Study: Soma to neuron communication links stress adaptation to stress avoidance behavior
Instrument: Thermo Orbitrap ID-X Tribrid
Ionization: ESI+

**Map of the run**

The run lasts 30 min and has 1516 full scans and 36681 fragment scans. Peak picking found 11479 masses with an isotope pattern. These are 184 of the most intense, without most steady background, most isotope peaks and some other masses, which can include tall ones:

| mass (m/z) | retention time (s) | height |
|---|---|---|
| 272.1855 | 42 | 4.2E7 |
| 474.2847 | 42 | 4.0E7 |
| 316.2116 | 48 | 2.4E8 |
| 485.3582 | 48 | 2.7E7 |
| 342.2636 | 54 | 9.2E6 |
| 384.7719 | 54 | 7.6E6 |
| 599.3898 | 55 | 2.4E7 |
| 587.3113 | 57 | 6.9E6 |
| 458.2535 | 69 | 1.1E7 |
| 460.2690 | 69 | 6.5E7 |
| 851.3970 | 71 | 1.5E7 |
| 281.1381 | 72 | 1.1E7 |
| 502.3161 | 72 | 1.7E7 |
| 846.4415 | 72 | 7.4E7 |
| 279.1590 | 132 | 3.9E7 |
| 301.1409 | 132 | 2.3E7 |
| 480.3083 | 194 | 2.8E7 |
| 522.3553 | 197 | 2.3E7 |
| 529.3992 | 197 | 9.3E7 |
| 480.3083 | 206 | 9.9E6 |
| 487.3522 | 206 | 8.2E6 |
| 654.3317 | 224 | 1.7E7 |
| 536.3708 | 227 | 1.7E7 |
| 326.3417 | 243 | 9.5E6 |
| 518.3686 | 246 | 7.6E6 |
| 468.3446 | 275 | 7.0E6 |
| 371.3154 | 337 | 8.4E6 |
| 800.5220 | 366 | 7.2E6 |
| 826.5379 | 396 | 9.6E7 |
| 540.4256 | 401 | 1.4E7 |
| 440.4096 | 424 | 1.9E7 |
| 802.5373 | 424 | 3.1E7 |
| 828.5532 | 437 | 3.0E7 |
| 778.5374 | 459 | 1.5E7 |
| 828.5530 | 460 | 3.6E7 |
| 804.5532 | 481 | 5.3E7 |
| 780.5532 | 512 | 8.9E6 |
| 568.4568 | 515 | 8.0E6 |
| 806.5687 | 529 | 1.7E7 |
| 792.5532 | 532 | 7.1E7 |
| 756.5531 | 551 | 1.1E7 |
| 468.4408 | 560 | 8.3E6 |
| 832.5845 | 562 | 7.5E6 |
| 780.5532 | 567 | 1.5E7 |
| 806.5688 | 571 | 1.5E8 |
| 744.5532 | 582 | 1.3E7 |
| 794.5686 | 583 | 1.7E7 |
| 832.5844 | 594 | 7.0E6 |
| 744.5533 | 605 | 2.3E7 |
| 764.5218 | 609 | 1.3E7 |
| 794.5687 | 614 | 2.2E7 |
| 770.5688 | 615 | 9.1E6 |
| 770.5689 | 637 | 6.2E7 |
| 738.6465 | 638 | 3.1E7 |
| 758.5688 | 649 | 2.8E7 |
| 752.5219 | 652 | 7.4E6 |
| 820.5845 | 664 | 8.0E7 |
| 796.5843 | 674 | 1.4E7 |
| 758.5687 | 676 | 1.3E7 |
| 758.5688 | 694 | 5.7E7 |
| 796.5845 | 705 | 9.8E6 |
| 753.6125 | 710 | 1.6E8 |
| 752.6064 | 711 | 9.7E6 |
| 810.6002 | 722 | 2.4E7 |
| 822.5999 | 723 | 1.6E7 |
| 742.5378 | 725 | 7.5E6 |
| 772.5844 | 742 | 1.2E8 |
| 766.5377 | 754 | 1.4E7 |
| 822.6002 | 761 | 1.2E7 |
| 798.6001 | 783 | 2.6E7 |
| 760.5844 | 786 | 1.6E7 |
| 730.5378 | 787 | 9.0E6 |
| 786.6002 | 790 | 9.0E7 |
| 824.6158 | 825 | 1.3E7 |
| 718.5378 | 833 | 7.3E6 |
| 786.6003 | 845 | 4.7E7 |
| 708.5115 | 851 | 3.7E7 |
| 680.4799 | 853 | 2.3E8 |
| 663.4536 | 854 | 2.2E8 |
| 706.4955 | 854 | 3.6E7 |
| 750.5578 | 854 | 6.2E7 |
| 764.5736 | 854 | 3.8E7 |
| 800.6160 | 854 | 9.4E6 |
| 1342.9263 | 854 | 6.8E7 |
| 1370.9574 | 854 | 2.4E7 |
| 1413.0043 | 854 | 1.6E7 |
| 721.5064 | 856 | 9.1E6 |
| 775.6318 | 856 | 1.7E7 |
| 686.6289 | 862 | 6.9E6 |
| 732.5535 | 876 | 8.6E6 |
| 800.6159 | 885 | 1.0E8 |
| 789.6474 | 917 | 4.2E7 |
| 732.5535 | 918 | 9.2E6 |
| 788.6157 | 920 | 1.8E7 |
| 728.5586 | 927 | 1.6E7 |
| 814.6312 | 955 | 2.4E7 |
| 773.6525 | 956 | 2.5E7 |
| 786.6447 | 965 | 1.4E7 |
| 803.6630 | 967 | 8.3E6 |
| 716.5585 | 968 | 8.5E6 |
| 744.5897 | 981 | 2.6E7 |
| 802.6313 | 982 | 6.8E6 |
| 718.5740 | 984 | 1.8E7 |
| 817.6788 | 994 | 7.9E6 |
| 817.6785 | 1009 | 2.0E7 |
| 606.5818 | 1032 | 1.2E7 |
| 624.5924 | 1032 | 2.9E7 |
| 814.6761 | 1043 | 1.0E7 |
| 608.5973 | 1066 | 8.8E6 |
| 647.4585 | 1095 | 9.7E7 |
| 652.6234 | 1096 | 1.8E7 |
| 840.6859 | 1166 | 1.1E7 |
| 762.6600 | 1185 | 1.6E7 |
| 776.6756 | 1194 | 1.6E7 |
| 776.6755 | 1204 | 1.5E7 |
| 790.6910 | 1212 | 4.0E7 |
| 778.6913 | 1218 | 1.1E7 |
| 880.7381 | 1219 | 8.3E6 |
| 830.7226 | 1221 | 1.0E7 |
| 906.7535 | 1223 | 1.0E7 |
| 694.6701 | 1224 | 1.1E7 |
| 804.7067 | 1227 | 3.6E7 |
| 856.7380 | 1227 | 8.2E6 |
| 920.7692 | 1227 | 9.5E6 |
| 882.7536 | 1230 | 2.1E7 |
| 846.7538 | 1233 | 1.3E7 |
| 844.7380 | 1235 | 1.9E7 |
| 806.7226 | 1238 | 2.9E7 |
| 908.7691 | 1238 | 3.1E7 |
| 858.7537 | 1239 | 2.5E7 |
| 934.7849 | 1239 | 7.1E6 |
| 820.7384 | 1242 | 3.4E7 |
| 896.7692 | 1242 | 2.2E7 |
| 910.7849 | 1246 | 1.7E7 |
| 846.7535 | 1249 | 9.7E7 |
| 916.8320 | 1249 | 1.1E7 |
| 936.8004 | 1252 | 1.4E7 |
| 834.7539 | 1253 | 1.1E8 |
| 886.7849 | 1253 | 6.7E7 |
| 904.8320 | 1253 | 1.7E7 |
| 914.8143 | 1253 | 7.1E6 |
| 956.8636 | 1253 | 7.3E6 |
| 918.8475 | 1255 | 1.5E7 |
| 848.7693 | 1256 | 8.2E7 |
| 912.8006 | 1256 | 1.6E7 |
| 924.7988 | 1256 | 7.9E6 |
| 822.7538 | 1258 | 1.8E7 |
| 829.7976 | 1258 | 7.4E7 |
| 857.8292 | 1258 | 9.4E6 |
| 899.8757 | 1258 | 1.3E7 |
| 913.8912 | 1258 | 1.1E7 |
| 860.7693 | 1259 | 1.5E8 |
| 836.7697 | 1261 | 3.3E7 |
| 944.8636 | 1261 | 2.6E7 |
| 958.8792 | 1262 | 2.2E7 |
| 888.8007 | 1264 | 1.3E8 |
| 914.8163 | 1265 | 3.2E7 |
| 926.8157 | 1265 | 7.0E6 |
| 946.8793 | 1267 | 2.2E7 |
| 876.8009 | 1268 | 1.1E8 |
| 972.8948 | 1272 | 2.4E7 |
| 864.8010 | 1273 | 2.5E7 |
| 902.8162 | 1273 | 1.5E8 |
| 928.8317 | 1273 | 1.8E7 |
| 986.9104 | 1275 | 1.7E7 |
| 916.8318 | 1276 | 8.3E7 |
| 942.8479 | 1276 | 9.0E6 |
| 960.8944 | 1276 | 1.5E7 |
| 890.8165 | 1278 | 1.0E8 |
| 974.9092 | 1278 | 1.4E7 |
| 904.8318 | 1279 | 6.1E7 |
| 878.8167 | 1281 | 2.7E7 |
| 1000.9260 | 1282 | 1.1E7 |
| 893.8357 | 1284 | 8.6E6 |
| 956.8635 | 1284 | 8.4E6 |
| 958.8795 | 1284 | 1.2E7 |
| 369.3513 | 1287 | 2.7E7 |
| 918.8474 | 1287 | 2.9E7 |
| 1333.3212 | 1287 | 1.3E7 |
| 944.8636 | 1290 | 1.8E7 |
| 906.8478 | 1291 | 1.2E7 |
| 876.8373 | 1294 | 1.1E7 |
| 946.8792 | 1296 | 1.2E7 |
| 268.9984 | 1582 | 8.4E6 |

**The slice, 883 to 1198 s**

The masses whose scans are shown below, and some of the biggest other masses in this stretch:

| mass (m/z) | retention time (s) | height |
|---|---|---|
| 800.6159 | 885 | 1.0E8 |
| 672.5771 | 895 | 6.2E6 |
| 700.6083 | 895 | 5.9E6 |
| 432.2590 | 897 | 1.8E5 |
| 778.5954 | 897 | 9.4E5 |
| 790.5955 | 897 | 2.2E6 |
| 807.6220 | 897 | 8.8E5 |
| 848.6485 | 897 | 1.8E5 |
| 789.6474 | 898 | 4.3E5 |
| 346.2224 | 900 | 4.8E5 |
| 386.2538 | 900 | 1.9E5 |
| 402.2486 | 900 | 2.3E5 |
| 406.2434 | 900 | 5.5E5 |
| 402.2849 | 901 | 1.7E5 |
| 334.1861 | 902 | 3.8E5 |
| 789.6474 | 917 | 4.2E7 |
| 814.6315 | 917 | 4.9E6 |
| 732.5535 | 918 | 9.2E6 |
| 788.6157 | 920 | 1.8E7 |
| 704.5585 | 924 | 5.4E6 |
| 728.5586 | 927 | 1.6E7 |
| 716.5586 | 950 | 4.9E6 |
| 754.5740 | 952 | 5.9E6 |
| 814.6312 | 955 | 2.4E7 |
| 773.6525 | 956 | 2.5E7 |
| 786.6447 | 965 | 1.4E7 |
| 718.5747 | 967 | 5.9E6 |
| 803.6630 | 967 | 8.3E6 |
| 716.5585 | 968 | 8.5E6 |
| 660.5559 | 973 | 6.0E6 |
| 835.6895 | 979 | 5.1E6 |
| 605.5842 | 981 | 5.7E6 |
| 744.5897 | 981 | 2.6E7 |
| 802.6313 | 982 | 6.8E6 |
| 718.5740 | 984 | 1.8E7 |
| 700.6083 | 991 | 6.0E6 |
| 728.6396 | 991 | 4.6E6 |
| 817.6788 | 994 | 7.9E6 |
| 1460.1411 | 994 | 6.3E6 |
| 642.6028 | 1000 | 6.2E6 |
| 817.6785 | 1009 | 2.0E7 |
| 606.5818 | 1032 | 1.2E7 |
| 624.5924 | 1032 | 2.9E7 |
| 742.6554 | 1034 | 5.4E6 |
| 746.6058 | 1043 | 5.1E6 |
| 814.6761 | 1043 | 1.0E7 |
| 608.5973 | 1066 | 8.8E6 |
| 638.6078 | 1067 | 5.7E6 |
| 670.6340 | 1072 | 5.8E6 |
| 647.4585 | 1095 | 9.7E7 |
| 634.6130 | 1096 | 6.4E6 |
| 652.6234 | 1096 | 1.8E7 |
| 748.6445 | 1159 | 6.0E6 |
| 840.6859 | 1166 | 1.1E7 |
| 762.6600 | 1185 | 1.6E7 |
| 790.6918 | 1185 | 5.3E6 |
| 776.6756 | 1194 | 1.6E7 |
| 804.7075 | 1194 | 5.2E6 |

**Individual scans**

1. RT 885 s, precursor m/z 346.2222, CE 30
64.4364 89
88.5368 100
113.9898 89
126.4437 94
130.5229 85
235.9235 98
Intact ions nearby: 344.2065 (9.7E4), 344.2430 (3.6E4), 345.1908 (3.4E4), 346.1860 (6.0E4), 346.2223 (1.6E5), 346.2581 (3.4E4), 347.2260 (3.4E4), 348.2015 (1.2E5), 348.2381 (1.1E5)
Tentative composition C17H32NO6+. A better scan would help confirm this. Some main peaks are unassigned, so the spectrum may be mixed.

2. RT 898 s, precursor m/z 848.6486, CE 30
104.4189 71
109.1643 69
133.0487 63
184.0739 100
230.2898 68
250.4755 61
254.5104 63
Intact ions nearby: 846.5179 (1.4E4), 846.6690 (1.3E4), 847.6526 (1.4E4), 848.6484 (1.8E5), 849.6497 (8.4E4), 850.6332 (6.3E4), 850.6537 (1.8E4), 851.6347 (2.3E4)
Tentative composition C45H91N3O9P+. This ion alone may not settle the call. Some main peaks are unassigned, so the spectrum may be mixed.

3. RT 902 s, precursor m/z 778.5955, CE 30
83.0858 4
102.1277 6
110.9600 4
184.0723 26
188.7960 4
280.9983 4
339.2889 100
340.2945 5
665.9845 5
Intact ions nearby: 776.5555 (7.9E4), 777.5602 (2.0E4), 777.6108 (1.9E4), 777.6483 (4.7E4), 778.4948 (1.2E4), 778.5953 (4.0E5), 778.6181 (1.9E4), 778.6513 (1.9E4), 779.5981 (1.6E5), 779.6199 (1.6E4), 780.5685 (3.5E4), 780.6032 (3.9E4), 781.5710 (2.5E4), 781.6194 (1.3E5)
Probably PS O-36:0, C42H84NO9P, as [M+H]+.
Peak assignments: 83.0858 C6H11+; 102.1277 C6H16N+; 184.0723 C5H15NO4P+; 339.2889 C21H39O3+

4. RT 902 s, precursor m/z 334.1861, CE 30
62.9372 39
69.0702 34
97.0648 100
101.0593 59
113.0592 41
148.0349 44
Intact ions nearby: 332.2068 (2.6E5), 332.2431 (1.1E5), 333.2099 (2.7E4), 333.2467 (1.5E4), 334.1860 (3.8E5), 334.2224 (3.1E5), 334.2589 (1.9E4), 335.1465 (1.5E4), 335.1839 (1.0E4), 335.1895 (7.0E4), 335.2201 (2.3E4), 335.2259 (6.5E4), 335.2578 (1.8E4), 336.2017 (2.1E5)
Tentative composition C15H28NO7+. A better scan would help confirm this.
Peak assignments: 69.0702 C5H9+; 97.0648 C6H9O+; 101.0593 C5H9O2+; 113.0592 C6H9O2+

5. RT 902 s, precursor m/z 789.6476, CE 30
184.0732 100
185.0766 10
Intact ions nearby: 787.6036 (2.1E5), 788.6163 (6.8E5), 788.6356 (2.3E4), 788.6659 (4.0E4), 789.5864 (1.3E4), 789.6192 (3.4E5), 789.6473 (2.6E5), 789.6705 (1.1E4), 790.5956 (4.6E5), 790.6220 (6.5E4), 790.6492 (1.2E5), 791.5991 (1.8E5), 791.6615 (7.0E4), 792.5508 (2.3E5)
Tentative composition C44H90N2O7P+. The spectrum may be mixed.
Peak assignments: 184.0732 C5H15NO4P+

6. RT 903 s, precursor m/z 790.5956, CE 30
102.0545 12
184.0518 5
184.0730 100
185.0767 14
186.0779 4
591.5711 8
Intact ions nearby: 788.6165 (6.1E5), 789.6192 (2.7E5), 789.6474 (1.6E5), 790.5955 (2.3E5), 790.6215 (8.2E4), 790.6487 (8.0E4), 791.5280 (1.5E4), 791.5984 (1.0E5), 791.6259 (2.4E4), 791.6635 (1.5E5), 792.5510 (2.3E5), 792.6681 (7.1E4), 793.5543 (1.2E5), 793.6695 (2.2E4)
Tentative composition C43H85NO9P+. This ion alone may not settle the call.
Peak assignments: 102.0545 C4H8NO2+; 184.0730 C5H15NO4P+; 591.5711 C39H75O3+ (C4H10NO6P lost)

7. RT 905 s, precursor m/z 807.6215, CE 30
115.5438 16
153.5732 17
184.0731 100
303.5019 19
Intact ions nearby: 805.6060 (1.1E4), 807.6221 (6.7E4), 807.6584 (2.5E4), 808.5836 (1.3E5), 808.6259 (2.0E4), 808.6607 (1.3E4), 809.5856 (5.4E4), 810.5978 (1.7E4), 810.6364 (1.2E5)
Probably PS O-37:1, C43H84NO9P, as [M+NH4]+. A better scan would help confirm this.
Peak assignments: 184.0731 C5H15NO4P+

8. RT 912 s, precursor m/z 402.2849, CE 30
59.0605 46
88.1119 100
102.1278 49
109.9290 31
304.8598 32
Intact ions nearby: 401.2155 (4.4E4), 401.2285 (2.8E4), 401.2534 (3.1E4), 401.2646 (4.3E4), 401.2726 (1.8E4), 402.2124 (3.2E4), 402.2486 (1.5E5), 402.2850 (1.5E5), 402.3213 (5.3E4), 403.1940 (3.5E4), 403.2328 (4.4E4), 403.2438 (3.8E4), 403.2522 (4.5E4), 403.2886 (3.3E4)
Tentative composition C21H40NO6+. The spectrum may be mixed.
Peak assignments: 88.1119 C5H14N+; 102.1278 C6H16N+

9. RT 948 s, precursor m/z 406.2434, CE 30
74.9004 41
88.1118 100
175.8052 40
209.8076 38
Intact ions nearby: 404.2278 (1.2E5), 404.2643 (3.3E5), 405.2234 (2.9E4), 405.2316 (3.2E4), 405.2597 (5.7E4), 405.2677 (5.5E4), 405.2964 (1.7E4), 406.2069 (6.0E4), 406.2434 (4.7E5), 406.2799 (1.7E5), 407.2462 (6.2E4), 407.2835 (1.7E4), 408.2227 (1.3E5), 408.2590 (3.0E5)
Tentative composition C19H36NO8+. A better scan would help confirm this. Some main peaks are unassigned, so the spectrum may be mixed.

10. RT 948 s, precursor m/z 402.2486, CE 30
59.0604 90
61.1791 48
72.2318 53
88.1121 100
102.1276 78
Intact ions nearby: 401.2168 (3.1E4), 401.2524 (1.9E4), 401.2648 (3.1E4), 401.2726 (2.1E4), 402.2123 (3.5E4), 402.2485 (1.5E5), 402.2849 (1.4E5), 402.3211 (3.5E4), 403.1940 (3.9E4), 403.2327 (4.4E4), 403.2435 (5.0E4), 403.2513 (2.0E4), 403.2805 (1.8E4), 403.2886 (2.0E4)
Tentative composition C20H36NO7+. A better scan would help confirm this. Some main peaks are unassigned, so the spectrum may be mixed. The spectrum may be mixed.

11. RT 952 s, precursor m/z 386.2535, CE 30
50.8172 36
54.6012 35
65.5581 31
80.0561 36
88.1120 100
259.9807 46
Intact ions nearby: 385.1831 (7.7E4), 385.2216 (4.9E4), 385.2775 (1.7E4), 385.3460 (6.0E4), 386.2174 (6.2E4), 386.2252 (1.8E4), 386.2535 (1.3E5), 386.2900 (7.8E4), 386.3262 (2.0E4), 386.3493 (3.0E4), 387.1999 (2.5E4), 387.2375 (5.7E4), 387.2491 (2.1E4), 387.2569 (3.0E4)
Tentative composition C20H36NO6+. A better scan would help confirm this. Some main peaks are unassigned, so the spectrum may be mixed. The spectrum may be mixed.

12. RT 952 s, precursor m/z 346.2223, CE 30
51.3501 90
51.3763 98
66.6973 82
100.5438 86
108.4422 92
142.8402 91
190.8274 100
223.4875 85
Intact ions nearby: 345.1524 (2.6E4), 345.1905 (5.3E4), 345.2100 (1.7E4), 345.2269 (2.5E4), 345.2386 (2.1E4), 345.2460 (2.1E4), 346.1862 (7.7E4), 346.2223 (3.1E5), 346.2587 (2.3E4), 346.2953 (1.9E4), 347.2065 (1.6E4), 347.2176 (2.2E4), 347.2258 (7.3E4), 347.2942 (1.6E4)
Tentative composition C17H32NO6+. A better scan would help confirm this. Some main peaks are unassigned, so the spectrum may be mixed.

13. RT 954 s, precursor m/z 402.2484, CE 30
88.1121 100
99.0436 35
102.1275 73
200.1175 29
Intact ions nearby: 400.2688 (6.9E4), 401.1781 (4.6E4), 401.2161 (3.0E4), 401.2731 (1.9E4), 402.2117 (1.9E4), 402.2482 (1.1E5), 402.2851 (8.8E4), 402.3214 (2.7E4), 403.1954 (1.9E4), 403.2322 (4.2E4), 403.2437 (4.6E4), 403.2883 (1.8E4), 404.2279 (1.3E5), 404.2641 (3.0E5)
Tentative composition C20H36NO7+. This ion alone may not settle the call. The spectrum may be mixed.
Peak assignments: 88.1121 C5H14N+; 99.0436 C5H7O2+; 102.1275 C6H16N+

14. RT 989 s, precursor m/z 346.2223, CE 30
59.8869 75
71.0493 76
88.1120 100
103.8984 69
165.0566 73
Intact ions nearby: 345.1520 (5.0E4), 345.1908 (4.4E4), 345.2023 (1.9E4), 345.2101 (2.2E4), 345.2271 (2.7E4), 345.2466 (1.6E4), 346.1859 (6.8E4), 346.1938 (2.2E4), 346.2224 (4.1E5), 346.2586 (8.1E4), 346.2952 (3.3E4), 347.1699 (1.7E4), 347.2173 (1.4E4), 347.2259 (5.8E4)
Tentative composition C17H32NO6+. A better scan would help confirm this.

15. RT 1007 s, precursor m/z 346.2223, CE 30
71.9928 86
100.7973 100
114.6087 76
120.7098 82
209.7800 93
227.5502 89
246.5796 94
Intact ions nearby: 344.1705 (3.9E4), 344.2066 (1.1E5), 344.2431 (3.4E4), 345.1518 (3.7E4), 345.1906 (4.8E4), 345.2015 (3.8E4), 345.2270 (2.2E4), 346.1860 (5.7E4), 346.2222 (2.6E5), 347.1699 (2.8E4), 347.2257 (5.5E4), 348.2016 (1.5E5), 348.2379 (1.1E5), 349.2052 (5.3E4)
Tentative composition C17H32NO6+. A better scan would help confirm this. Some main peaks are unassigned, so the spectrum may be mixed.

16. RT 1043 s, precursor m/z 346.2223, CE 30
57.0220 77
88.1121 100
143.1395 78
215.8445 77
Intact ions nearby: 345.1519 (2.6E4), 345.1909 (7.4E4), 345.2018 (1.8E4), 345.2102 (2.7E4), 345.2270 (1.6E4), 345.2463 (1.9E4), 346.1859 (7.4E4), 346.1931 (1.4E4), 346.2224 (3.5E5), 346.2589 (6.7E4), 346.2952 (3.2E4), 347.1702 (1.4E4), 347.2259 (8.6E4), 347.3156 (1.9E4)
Tentative composition C17H32NO6+. A better scan would help confirm this.

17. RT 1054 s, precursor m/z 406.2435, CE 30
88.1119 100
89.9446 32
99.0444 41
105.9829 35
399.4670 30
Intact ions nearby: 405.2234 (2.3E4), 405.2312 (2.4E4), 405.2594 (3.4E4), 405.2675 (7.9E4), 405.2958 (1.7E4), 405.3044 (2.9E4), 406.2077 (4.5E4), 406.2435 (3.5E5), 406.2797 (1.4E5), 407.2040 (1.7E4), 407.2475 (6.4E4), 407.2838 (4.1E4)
Tentative composition C19H36NO8+. A better scan would help confirm this.
Peak assignments: 99.0444 C5H7O2+

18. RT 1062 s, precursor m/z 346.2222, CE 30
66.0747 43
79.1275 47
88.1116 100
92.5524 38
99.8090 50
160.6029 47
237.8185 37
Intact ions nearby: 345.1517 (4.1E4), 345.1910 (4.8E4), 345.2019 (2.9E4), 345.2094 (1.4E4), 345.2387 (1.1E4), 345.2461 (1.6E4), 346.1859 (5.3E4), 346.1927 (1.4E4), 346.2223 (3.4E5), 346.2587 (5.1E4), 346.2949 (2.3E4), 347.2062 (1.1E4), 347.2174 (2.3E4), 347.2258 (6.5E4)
Tentative composition C17H32NO6+. A better scan would help confirm this. Some main peaks are unassigned, so the spectrum may be mixed.

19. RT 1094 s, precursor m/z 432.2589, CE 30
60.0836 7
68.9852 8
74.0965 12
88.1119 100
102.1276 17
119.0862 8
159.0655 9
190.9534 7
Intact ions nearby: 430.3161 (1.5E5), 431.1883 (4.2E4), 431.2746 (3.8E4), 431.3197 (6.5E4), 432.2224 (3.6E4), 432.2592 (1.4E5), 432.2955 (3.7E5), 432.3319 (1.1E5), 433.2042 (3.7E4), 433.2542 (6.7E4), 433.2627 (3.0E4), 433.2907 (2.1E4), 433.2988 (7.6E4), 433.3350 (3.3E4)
By mass alone: 102.1276 C6H16N+, 88.1119 C5H14N+, 74.0965 C4H12N+. No confident formula. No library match. The spectrum may be mixed.

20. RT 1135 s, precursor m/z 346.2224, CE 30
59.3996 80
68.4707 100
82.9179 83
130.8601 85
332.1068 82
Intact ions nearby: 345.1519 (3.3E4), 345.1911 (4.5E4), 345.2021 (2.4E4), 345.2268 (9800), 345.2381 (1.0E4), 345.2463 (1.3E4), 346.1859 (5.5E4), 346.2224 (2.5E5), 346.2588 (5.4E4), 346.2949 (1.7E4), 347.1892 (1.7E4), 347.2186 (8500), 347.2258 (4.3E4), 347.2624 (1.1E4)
Tentative composition C17H32NO6+. A better scan would help confirm this. Some main peaks are unassigned, so the spectrum may be mixed.

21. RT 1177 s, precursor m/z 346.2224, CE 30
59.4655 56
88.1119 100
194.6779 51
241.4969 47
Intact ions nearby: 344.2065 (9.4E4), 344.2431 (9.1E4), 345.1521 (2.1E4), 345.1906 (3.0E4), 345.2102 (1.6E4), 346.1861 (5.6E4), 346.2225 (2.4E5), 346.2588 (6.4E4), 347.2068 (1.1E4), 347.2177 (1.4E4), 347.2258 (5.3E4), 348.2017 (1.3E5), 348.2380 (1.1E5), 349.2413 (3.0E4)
Tentative composition C17H32NO6+. A better scan would help confirm this. Some main peaks are unassigned, so the spectrum may be mixed.

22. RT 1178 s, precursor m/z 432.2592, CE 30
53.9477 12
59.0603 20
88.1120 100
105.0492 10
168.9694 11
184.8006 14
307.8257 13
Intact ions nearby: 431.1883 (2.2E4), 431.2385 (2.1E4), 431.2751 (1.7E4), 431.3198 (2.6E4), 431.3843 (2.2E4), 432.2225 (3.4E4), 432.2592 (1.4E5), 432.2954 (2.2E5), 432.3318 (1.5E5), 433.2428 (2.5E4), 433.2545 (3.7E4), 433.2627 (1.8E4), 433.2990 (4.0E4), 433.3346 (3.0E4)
By mass alone: 88.1120 C5H14N+, 59.0603 C2H7N2+. No confident formula. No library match. The spectrum may be mixed.

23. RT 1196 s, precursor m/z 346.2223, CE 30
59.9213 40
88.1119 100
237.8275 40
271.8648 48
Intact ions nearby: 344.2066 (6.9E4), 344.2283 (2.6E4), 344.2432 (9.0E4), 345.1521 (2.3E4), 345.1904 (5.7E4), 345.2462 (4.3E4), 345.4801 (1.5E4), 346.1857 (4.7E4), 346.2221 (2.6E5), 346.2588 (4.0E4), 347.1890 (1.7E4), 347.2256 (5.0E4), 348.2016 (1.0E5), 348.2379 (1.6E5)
Tentative composition C17H32NO6+. A better scan would help confirm this. Some main peaks are unassigned, so the spectrum may be mixed.

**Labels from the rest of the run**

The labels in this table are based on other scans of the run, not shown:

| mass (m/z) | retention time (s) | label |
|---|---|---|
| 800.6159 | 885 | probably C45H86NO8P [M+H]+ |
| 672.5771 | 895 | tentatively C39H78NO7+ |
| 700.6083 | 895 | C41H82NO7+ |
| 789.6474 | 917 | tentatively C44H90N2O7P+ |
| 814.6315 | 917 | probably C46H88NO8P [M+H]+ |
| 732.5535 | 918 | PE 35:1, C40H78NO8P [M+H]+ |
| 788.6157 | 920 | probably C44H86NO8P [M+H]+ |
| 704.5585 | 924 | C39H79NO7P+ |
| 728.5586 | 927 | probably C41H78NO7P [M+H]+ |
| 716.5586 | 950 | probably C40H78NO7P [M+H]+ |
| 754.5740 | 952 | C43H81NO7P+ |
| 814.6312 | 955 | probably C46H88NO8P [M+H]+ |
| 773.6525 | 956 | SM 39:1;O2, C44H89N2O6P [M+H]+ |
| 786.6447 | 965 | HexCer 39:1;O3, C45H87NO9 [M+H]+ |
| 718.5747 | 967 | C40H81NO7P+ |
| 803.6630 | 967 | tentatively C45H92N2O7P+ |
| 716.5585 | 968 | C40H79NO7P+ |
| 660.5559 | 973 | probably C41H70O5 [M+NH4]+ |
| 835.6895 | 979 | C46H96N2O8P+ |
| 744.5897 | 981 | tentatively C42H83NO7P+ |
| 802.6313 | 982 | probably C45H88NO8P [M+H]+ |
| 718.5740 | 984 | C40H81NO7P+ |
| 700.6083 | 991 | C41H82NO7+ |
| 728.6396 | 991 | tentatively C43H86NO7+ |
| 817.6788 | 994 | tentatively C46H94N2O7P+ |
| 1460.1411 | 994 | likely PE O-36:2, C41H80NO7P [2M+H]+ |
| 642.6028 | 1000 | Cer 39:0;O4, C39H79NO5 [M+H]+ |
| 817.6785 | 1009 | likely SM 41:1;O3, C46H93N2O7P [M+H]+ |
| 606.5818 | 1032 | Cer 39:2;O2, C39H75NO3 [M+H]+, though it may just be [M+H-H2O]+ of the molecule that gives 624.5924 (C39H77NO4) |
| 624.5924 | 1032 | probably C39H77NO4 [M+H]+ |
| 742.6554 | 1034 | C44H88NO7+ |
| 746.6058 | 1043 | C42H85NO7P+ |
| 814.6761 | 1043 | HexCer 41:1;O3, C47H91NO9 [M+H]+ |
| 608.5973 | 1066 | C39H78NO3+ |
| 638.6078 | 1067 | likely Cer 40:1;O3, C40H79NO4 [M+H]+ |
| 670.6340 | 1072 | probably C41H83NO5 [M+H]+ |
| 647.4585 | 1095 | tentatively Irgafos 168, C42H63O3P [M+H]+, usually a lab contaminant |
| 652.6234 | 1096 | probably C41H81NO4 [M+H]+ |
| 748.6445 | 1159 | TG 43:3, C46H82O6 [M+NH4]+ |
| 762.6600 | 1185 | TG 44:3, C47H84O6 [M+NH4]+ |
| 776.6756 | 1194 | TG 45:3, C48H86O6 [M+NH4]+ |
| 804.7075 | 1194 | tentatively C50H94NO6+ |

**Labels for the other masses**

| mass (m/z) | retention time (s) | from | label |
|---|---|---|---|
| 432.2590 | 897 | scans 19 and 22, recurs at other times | unknown (perhaps background, or a peak's tail) |
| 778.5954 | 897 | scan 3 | likely PS O-36:0, C42H84NO9P [M+H]+ |
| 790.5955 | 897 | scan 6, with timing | probably [M+H]+ of the molecule that gives 807.6220 (likely PS O-37:1) |
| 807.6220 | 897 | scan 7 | likely PS O-37:1, C43H84NO9P [M+NH4]+ |
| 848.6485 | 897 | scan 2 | tentatively C45H91N3O9P+ (the spectrum may be mixed) |
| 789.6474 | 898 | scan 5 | tentatively C44H90N2O7P+ (the spectrum may be mixed) |
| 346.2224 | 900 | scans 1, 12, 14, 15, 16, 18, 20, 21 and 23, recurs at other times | tentatively C17H32NO6+ (the spectrum may be mixed) (perhaps background, or a peak's tail) |
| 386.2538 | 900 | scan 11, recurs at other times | tentatively C20H36NO6+ (the spectrum may be mixed) (perhaps background, or a peak's tail) |
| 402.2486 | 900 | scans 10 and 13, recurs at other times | tentatively C20H36NO7+ (the spectrum may be mixed) (perhaps background, or a peak's tail) |
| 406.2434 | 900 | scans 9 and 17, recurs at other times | tentatively C19H36NO8+ (the spectrum may be mixed) (perhaps background, or a peak's tail) |
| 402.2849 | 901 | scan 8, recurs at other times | tentatively C21H40NO6+ (the spectrum may be mixed) (perhaps background, or a peak's tail) |
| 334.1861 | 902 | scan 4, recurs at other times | tentatively C15H28NO7+ (perhaps background, or a peak's tail) |
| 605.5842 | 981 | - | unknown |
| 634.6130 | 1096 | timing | probably [M+H-H2O]+ of the molecule that gives 652.6234 (C41H81NO4) |
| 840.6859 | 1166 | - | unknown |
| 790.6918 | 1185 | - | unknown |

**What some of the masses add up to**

- At 897 s, 2 masses probably come from one molecule, likely PS O-37:1 (C43H84NO9P): 807.6220 [M+NH4]+ and 790.5955 [M+H]+.
- At 1096 s, 2 masses probably come from one molecule, C41H81NO4: 652.6234 [M+H]+ and 634.6130 [M+H-H2O]+.